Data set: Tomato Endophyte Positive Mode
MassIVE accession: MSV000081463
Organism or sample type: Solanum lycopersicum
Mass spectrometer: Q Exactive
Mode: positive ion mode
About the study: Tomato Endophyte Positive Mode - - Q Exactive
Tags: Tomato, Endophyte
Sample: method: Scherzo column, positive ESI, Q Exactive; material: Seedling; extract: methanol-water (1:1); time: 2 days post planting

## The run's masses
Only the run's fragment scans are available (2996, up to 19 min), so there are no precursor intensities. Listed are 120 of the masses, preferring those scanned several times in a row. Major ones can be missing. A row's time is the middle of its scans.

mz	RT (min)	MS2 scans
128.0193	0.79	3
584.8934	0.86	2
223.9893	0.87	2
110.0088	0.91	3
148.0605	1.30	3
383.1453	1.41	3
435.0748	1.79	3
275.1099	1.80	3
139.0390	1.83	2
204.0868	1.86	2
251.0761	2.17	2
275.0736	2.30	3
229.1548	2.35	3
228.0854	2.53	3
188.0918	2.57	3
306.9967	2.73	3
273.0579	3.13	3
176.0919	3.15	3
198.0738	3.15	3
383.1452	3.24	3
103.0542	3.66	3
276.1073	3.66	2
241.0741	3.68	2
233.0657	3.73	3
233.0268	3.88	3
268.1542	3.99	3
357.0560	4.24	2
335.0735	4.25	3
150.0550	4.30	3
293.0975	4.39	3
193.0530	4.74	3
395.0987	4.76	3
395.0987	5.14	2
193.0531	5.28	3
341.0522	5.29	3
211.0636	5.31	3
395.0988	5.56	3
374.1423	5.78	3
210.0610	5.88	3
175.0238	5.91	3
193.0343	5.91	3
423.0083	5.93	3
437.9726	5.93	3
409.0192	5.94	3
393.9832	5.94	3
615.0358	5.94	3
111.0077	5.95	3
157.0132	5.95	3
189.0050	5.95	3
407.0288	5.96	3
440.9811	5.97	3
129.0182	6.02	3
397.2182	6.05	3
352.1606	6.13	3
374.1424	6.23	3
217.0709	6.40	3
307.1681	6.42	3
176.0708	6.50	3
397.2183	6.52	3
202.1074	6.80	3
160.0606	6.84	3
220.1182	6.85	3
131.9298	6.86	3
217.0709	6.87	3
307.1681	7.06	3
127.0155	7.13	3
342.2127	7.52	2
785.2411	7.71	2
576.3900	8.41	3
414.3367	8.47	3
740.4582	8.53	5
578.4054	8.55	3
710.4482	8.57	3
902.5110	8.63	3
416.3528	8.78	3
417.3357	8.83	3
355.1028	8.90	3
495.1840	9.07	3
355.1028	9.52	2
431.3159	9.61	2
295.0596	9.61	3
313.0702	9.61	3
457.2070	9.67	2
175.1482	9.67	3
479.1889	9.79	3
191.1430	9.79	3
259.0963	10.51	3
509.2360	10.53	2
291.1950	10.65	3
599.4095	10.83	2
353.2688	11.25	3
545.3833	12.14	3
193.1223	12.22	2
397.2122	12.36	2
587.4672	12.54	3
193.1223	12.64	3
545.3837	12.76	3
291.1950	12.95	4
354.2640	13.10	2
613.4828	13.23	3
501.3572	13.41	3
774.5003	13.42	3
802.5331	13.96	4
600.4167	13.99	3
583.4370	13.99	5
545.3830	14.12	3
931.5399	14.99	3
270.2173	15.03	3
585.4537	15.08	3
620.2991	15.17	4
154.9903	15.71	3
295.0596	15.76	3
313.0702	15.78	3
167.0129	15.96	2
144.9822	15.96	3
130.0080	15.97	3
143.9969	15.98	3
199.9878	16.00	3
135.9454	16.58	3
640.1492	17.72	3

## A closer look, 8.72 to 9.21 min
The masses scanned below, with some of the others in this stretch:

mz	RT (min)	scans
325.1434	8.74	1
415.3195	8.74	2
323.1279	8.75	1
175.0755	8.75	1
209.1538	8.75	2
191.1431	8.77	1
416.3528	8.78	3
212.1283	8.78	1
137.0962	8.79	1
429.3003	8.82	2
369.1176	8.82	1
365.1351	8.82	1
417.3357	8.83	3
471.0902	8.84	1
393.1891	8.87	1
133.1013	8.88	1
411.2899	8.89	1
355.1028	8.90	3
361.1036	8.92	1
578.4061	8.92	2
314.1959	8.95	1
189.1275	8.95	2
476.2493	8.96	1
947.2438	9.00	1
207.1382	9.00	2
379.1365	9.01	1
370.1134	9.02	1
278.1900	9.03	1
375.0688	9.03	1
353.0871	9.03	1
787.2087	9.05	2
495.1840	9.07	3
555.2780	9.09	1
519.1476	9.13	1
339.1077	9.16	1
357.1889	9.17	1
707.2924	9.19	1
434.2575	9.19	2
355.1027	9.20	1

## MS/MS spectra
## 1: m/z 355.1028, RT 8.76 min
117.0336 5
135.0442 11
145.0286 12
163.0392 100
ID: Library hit: Chlorogenic Acid; C16H18O9; [M+H]+; O=C(C=Cc1ccc(O)c(O)c1)OC1CC(O)(C(=O)O)CC(O)C1O. The spectrum does not separate it from Cryptochlorogenic acid (O=C(C=Cc1ccc(O)c(O)c1)OC1C(O)CC(O)(C(=O)O)CC1O). Compound class: Organooxygen compounds.
Peak assignments:
163.0392: C9H7O3+
145.0286: C9H5O2+
135.0442: C8H7O2+
117.0336: C8H5O+

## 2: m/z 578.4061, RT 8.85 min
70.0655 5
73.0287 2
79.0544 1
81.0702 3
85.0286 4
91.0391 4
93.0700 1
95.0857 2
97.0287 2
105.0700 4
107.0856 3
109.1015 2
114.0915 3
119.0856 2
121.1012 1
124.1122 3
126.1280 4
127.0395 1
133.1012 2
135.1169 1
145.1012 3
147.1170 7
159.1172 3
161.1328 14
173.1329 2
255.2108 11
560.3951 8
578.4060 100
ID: The ion is C33H56NO7+. Estimated probability 1.00. Likely class: Steroids and steroid derivatives.
Peak assignments:
578.4060: C33H56NO7+ precursor
560.3951: C33H54NO6+ (loss of H2O)
255.2108: C19H27+
173.1329: C13H17+
161.1328: C12H17+
159.1172: C12H15+
147.1170: C11H15+
145.1012: C11H13+
135.1169: C10H15+
133.1012: C10H13+
127.0395: C6H7O3+
126.1280: C8H16N+
124.1122: C8H14N+
121.1012: C9H13+
119.0856: C9H11+
114.0915: C6H12NO+
109.1015: C8H13+
107.0856: C8H11+
105.0700: C8H9+
97.0287: C5H5O2+
95.0857: C7H11+
93.0700: C7H9+
91.0391: C3H7O3+
85.0286: C4H5O2+
81.0702: C6H9+
79.0544: C6H7+
73.0287: C3H5O2+
70.0655: C4H8N+

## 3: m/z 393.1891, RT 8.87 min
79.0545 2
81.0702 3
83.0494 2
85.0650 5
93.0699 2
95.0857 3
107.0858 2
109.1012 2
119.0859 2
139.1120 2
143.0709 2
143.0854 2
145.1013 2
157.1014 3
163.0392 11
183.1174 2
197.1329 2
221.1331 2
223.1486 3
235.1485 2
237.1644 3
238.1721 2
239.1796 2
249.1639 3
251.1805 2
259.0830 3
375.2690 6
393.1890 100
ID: Small ions: 157.1014 C12H13+, 145.1013 C11H13+, 143.0854 C11H11+, 143.0709 C7H11O3+, 139.1120 C9H15O+, 119.0859 C9H11+, 109.1012 C8H13+, 107.0858 C8H11+, 95.0857 C7H11+, 93.0699 C7H9+, 85.0650 C5H9O+, 83.0494 C5H7O+, 81.0702 C6H9+, 79.0545 C6H7+.

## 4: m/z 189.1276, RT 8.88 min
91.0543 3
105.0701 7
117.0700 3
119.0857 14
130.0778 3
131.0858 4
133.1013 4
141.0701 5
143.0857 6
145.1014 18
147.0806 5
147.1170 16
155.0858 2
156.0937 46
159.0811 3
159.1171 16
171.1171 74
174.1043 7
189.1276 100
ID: The ion is C13H17O+. Estimated probability 1.00.
Peak assignments:
189.1276: C13H17O+ precursor
171.1171: C13H15+ (loss of H2O)
159.1171: C12H15+ (loss of CH2O)
159.0811: C11H11O+ (loss of C2H6)
156.0937: C12H12+•
147.1170: C11H15+ (loss of C2H2O)
147.0806: C10H11O+ (loss of C3H6)
145.1014: C11H13+ (loss of C2H4O)
143.0857: C11H11+ (loss of C2H6O)
141.0701: C11H9+
133.1013: C10H13+ (loss of C3H4O)
131.0858: C10H11+ (loss of C3H6O)
119.0857: C9H11+ (loss of C4H6O)
105.0701: C8H9+ (loss of C5H8O)
91.0543: C7H7+ (loss of C6H10O)

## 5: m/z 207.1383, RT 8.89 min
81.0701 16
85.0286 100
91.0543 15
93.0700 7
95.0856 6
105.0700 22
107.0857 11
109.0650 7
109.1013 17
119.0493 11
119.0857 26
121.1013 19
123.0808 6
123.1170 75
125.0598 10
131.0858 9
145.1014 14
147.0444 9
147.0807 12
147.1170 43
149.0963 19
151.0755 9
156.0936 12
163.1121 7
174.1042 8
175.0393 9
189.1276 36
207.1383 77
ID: The ion is C13H19O2+. Estimated probability 1.00.
Peak assignments:
207.1383: C13H19O2+ precursor
189.1276: C13H17O+ (loss of H2O)
163.1121: C11H15O+ (loss of C2H4O)
156.0936: C12H12+•
151.0755: C9H11O2+ (loss of C4H8)
149.0963: C10H13O+ (loss of C3H6O)
147.1170: C11H15+ (loss of C2H4O2)
147.0807: C10H11O+ (loss of C3H8O)
145.1014: C11H13+ (loss of C2H6O2)
131.0858: C10H11+ (loss of C3H8O2)
125.0598: C7H9O2+ (loss of C6H10)
123.1170: C9H15+ (loss of C4H4O2)
123.0808: C8H11O+ (loss of C5H8O)
121.1013: C9H13+ (loss of C4H6O2)
119.0857: C9H11+ (loss of C4H8O2)
119.0493: C8H7O+ (loss of C5H12O)
109.1013: C8H13+ (loss of C5H6O2)
109.0650: C7H9O+ (loss of C6H10O)
107.0857: C8H11+
105.0700: C8H9+
95.0856: C7H11+
93.0700: C7H9+
91.0543: C7H7+
85.0286: C4H5O2+
81.0701: C6H9+

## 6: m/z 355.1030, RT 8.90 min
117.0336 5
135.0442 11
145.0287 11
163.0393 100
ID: Neutral formula C16H18O9 ([M+H]+); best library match Chlorogenic Acid, SMILES O=C(C=Cc1ccc(O)c(O)c1)OC1CC(O)(C(=O)O)CC(O)C1O. Could also be Cryptochlorogenic acid (O=C(C=Cc1ccc(O)c(O)c1)OC1C(O)CC(O)(C(=O)O)CC1O). Class: Organic oxygen compounds > Organooxygen compounds.
Peak assignments:
163.0393: C9H7O3+
145.0287: C9H5O2+
135.0442: C8H7O2+
117.0336: C8H5O+

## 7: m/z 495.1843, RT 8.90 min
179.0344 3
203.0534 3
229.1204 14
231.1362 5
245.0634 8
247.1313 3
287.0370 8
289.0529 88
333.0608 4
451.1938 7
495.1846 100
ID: Likely formula C22H32O11 ([M+Na]+, ion C22H32NaO11+). Estimated probability 0.99.
Peak assignments:
495.1846: C22H32NaO11+ precursor
451.1938: C21H32NaO9+ (loss of CO2)
289.0529: C9H14NaO9+
287.0370: C9H12NaO9+
245.0634: C8H14NaO7+
231.1362: C13H20NaO2+
229.1204: C13H18NaO2+

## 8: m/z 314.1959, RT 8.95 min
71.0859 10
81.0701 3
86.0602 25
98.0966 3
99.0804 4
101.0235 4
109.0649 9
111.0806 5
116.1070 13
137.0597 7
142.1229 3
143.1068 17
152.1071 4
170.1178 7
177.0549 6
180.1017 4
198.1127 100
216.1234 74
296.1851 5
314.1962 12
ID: The ion is C16H28NO5+. Estimated probability 0.99.
Peak assignments:
314.1962: C16H28NO5+ precursor
296.1851: C16H26NO4+ (loss of H2O)
216.1234: C10H18NO4+ (loss of C6H10O)
198.1127: C10H16NO3+
180.1017: C10H14NO2+
170.1178: C9H16NO2+
152.1071: C9H14NO+
143.1068: C8H15O2+
137.0597: C8H9O2+
116.1070: C6H14NO+
111.0806: C7H11O+
109.0649: C7H9O+
101.0235: C4H5O3+
86.0602: C4H8NO+
71.0859: C5H11+

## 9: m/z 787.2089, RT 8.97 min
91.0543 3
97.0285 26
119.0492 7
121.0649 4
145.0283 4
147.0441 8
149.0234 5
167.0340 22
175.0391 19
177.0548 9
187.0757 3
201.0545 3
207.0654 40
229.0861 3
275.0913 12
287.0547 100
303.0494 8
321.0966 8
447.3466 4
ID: Likely formula C37H38O19 ([M+H]+, ion C37H39O19+). Estimated probability 0.95. Likely class: Flavonoids.
Structure candidates for C37H38O19 [M+H]+, most likely first:
COc1cc(C=CC(=O)OCC2(O)COC(OC3C(Oc4cc(O)c5c(=O)cc(-c6ccc(O)c(O)c6)oc5c4)OC(CO)C(O)C3O)C2O)cc(OC)c1O (0.44)
something else (0.56)
Peak assignments:
321.0966: C16H17O7+
303.0494: C15H11O7+
287.0547: C15H11O6+
275.0913: C15H15O5+
207.0654: C11H11O4+
177.0548: C10H9O3+
175.0391: C10H7O3+
167.0340: C8H7O4+
149.0234: C8H5O3+
147.0441: C9H7O2+
145.0283: C9H5O2+
121.0649: C8H9O+
119.0492: C8H7O+
97.0285: C5H5O2+

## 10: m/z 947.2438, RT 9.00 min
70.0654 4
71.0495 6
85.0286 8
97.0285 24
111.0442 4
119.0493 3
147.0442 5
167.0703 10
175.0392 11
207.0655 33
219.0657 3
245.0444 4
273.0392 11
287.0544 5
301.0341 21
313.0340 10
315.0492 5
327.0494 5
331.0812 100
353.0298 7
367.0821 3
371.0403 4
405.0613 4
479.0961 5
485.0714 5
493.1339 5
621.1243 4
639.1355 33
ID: Tentative composition C43H47O24+. Estimated probability 0.53.
Peak assignments:
639.1355: C31H27O15+
493.1339: C23H25O12+
485.0714: C23H17O12+
479.0961: C25H19O10+
405.0613: C22H13O8+
371.0403: C18H11O9+
331.0812: C17H15O7+
327.0494: C17H11O7+
315.0492: C16H11O7+
313.0340: C16H9O7+
301.0341: C15H9O7+
287.0544: C15H11O6+
273.0392: C14H9O6+
245.0444: C13H9O5+
207.0655: C11H11O4+
175.0392: C10H7O3+
167.0703: C9H11O3+
147.0442: C9H7O2+
97.0285: C5H5O2+
85.0286: C4H5O2+
71.0495: C4H7O+

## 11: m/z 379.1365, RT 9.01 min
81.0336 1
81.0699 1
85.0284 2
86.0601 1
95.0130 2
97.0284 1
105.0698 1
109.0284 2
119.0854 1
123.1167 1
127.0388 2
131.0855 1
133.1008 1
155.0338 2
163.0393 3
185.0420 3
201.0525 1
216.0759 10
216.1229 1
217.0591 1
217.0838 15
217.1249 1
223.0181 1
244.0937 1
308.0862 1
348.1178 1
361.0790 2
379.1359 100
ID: Likely formula C17H24O8 ([M+Na]+, ion C17H24NaO8+). Estimated probability 0.99.
Peak assignments:
379.1359: C17H24NaO8+ precursor
217.0838: C11H14NaO3+
216.0759: C11H13NaO3+•
201.0525: C10H10NaO3+
185.0420: C6H10NaO5+
163.0393: C9H7O3+
155.0338: C7H7O4+
133.1008: C10H13+
131.0855: C10H11+
127.0388: C6H7O3+
123.1167: C9H15+
119.0854: C9H11+
109.0284: C6H5O2+
105.0698: C8H9+
97.0284: C5H5O2+
95.0130: C5H3O2+
85.0284: C4H5O2+
81.0699: C6H9+
81.0336: C5H5O+

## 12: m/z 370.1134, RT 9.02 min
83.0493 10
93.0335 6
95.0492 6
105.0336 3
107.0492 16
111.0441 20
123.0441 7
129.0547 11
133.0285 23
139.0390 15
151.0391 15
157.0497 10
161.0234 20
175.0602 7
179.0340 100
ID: The ion is C16H20NO9+. Estimated probability 1.00.
Peak assignments:
179.0340: C9H7O4+
175.0602: C7H11O5+
161.0234: C9H5O3+
157.0497: C7H9O4+
151.0391: C8H7O3+
139.0390: C7H7O3+
133.0285: C8H5O2+
129.0547: C6H9O3+
123.0441: C7H7O2+
111.0441: C6H7O2+
107.0492: C7H7O+
95.0492: C6H7O+
93.0335: C6H5O+
83.0493: C5H7O+

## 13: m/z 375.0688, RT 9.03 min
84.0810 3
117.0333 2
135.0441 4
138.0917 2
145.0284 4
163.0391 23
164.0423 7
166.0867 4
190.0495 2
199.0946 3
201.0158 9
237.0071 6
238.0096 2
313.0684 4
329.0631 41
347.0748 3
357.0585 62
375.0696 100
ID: Likely formula C16H16O9 ([M+Na]+, ion C16H16NaO9+). Estimated probability 0.98.
Structure candidates for C16H16O9 [M+Na]+, most likely first:
Chlorogenoquinone (Not validated), O=C(C=CC1=CC(=O)C(=O)C=C1)OC1CC(O)(C(=O)O)CC(O)C1O (0.13)
something else (0.87)
Peak assignments:
375.0696: C16H16NaO9+ precursor
357.0585: C16H14NaO8+ (loss of H2O)
347.0748: C15H16NaO8+ (loss of CO)
329.0631: C15H14NaO7+ (loss of CH2O2)
313.0684: C15H14NaO6+ (loss of CH2O3)
201.0158: C9H6NaO4+
163.0391: C9H7O3+
145.0284: C9H5O2+
135.0441: C8H7O2+

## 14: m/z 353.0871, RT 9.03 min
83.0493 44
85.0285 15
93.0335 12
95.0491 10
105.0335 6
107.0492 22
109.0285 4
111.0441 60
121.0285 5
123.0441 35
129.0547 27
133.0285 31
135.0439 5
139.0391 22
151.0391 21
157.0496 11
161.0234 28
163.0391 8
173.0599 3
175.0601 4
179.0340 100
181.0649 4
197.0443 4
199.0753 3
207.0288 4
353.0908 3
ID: Comes out with scan 13, and the two masses fit one molecule, C16H16O9, as [M+Na]+ there and [M+H]+ here. The ion is then C16H17O9+.
Structure candidates for C16H16O9 [M+H]+, most likely first:
Chlorogenoquinone (Not validated), O=C(C=CC1=CC(=O)C(=O)C=C1)OC1CC(O)(C(=O)O)CC(O)C1O (0.29)
something else (0.71)
Peak assignments:
353.0908: C16H17O9+ precursor
179.0340: C9H7O4+
163.0391: C9H7O3+
161.0234: C9H5O3+
157.0496: C7H9O4+
151.0391: C8H7O3+
139.0391: C7H7O3+
135.0439: C8H7O2+
133.0285: C8H5O2+
129.0547: C6H9O3+
123.0441: C7H7O2+
121.0285: C7H5O2+
111.0441: C6H7O2+
109.0285: C6H5O2+
107.0492: C7H7O+
105.0335: C7H5O+
95.0491: C6H7O+
93.0335: C6H5O+
85.0285: C4H5O2+
83.0493: C5H7O+

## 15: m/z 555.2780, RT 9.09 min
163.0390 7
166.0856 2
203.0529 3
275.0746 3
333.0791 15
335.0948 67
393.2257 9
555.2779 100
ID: Likely formula C26H44O11 ([M+Na]+, ion C26H44NaO11+). Estimated probability 0.83.
Peak assignments:
555.2779: C26H44NaO11+ precursor
393.2257: C20H34NaO6+
335.0948: C11H20NaO10+
333.0791: C11H18NaO10+
275.0746: C9H16NaO8+
203.0529: C6H12NaO6+
163.0390: C9H7O3+

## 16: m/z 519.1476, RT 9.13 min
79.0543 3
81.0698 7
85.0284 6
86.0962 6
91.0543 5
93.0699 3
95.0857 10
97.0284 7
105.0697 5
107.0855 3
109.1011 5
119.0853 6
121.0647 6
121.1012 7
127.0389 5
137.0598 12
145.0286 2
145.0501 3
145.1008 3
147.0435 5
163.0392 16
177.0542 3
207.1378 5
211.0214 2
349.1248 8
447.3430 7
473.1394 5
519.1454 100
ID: Small ions: 145.1008 C11H13+, 127.0389 C6H7O3+, 121.1012 C9H13+, 121.0647 C8H9O+, 119.0853 C9H11+, 109.1011 C8H13+, 107.0855 C8H11+, 105.0697 C8H9+, 97.0284 C5H5O2+, 95.0857 C7H11+, 93.0699 C7H9+, 91.0543 C7H7+, 86.0962 C5H12N+, 85.0284 C4H5O2+, 81.0698 C6H9+, 79.0543 C6H7+. Possible markers: 91.0543 (benzyl or tropylium), 86.0962 (leucine or isoleucine immonium). Candidate ion formulas, none certain: C20H27N2O14+, score 0.35.

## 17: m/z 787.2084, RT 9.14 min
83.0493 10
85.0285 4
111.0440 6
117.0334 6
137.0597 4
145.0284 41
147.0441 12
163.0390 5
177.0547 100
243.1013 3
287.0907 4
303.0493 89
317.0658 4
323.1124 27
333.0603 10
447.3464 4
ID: Likely formula C37H38O19 ([M+H]+, ion C37H39O19+). Estimated probability 0.95. Likely class: Flavonoids.
Peak assignments:
333.0603: C16H13O8+
323.1124: C16H19O7+
317.0658: C16H13O7+
303.0493: C15H11O7+
287.0907: C16H15O5+
177.0547: C10H9O3+
163.0390: C9H7O3+
147.0441: C9H7O2+
145.0284: C9H5O2+
117.0334: C8H5O+
111.0440: C6H7O2+
83.0493: C5H7O+

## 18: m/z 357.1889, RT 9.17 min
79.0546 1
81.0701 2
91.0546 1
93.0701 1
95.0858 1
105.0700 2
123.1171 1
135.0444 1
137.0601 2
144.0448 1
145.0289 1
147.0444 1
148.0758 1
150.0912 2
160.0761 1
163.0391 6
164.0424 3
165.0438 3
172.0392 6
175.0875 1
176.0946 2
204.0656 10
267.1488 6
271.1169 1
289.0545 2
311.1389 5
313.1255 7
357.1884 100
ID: Small ions: 150.0912 C9H12NO+, 137.0601 C8H9O2+, 123.1171 C9H15+, 105.0700 C8H9+, 95.0858 C7H11+, 93.0701 C7H9+, 91.0546 C7H7+, 81.0701 C6H9+, 79.0546 C6H7+.

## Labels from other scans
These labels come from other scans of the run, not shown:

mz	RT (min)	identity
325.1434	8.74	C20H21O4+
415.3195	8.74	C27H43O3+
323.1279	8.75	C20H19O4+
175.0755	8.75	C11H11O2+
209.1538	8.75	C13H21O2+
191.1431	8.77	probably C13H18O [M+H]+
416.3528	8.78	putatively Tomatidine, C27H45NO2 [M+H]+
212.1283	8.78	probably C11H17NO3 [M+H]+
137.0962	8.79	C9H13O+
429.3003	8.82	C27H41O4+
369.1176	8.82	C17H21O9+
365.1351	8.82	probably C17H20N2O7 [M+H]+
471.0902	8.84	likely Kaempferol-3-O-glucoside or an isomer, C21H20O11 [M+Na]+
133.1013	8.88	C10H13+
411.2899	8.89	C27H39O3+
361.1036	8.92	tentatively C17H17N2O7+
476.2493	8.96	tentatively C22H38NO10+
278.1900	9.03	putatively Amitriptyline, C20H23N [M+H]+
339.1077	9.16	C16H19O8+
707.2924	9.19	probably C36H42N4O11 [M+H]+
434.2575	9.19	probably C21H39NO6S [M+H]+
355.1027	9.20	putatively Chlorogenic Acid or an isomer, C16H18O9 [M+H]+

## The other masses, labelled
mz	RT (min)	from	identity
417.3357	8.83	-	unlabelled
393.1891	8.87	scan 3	unlabelled
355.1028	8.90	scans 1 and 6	putatively Chlorogenic Acid or an isomer, C16H18O9 [M+H]+
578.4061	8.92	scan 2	C33H56NO7+
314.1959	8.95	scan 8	C16H28NO5+
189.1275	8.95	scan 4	C13H17O+
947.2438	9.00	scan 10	tentatively C43H47O24+
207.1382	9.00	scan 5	C13H19O2+
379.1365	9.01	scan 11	probably C17H24O8 [M+Na]+
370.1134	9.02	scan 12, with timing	probably [M+NH4]+ of the molecule that gives 353.0871 (C16H16O9)
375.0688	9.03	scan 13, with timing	probably [M+Na]+ of the molecule that gives 353.0871 (C16H16O9)
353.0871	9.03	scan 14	probably C16H16O9 [M+H]+
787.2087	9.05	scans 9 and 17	probably C37H38O19 [M+H]+
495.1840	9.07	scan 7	probably C22H32O11 [M+Na]+
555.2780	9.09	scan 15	probably C26H44O11 [M+Na]+
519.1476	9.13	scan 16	unlabelled
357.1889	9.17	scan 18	unlabelled

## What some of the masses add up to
- At 9.03 min, 3 masses probably come from one molecule, C16H16O9: 353.0871 [M+H]+, 375.0688 [M+Na]+ and 370.1134 [M+NH4]+.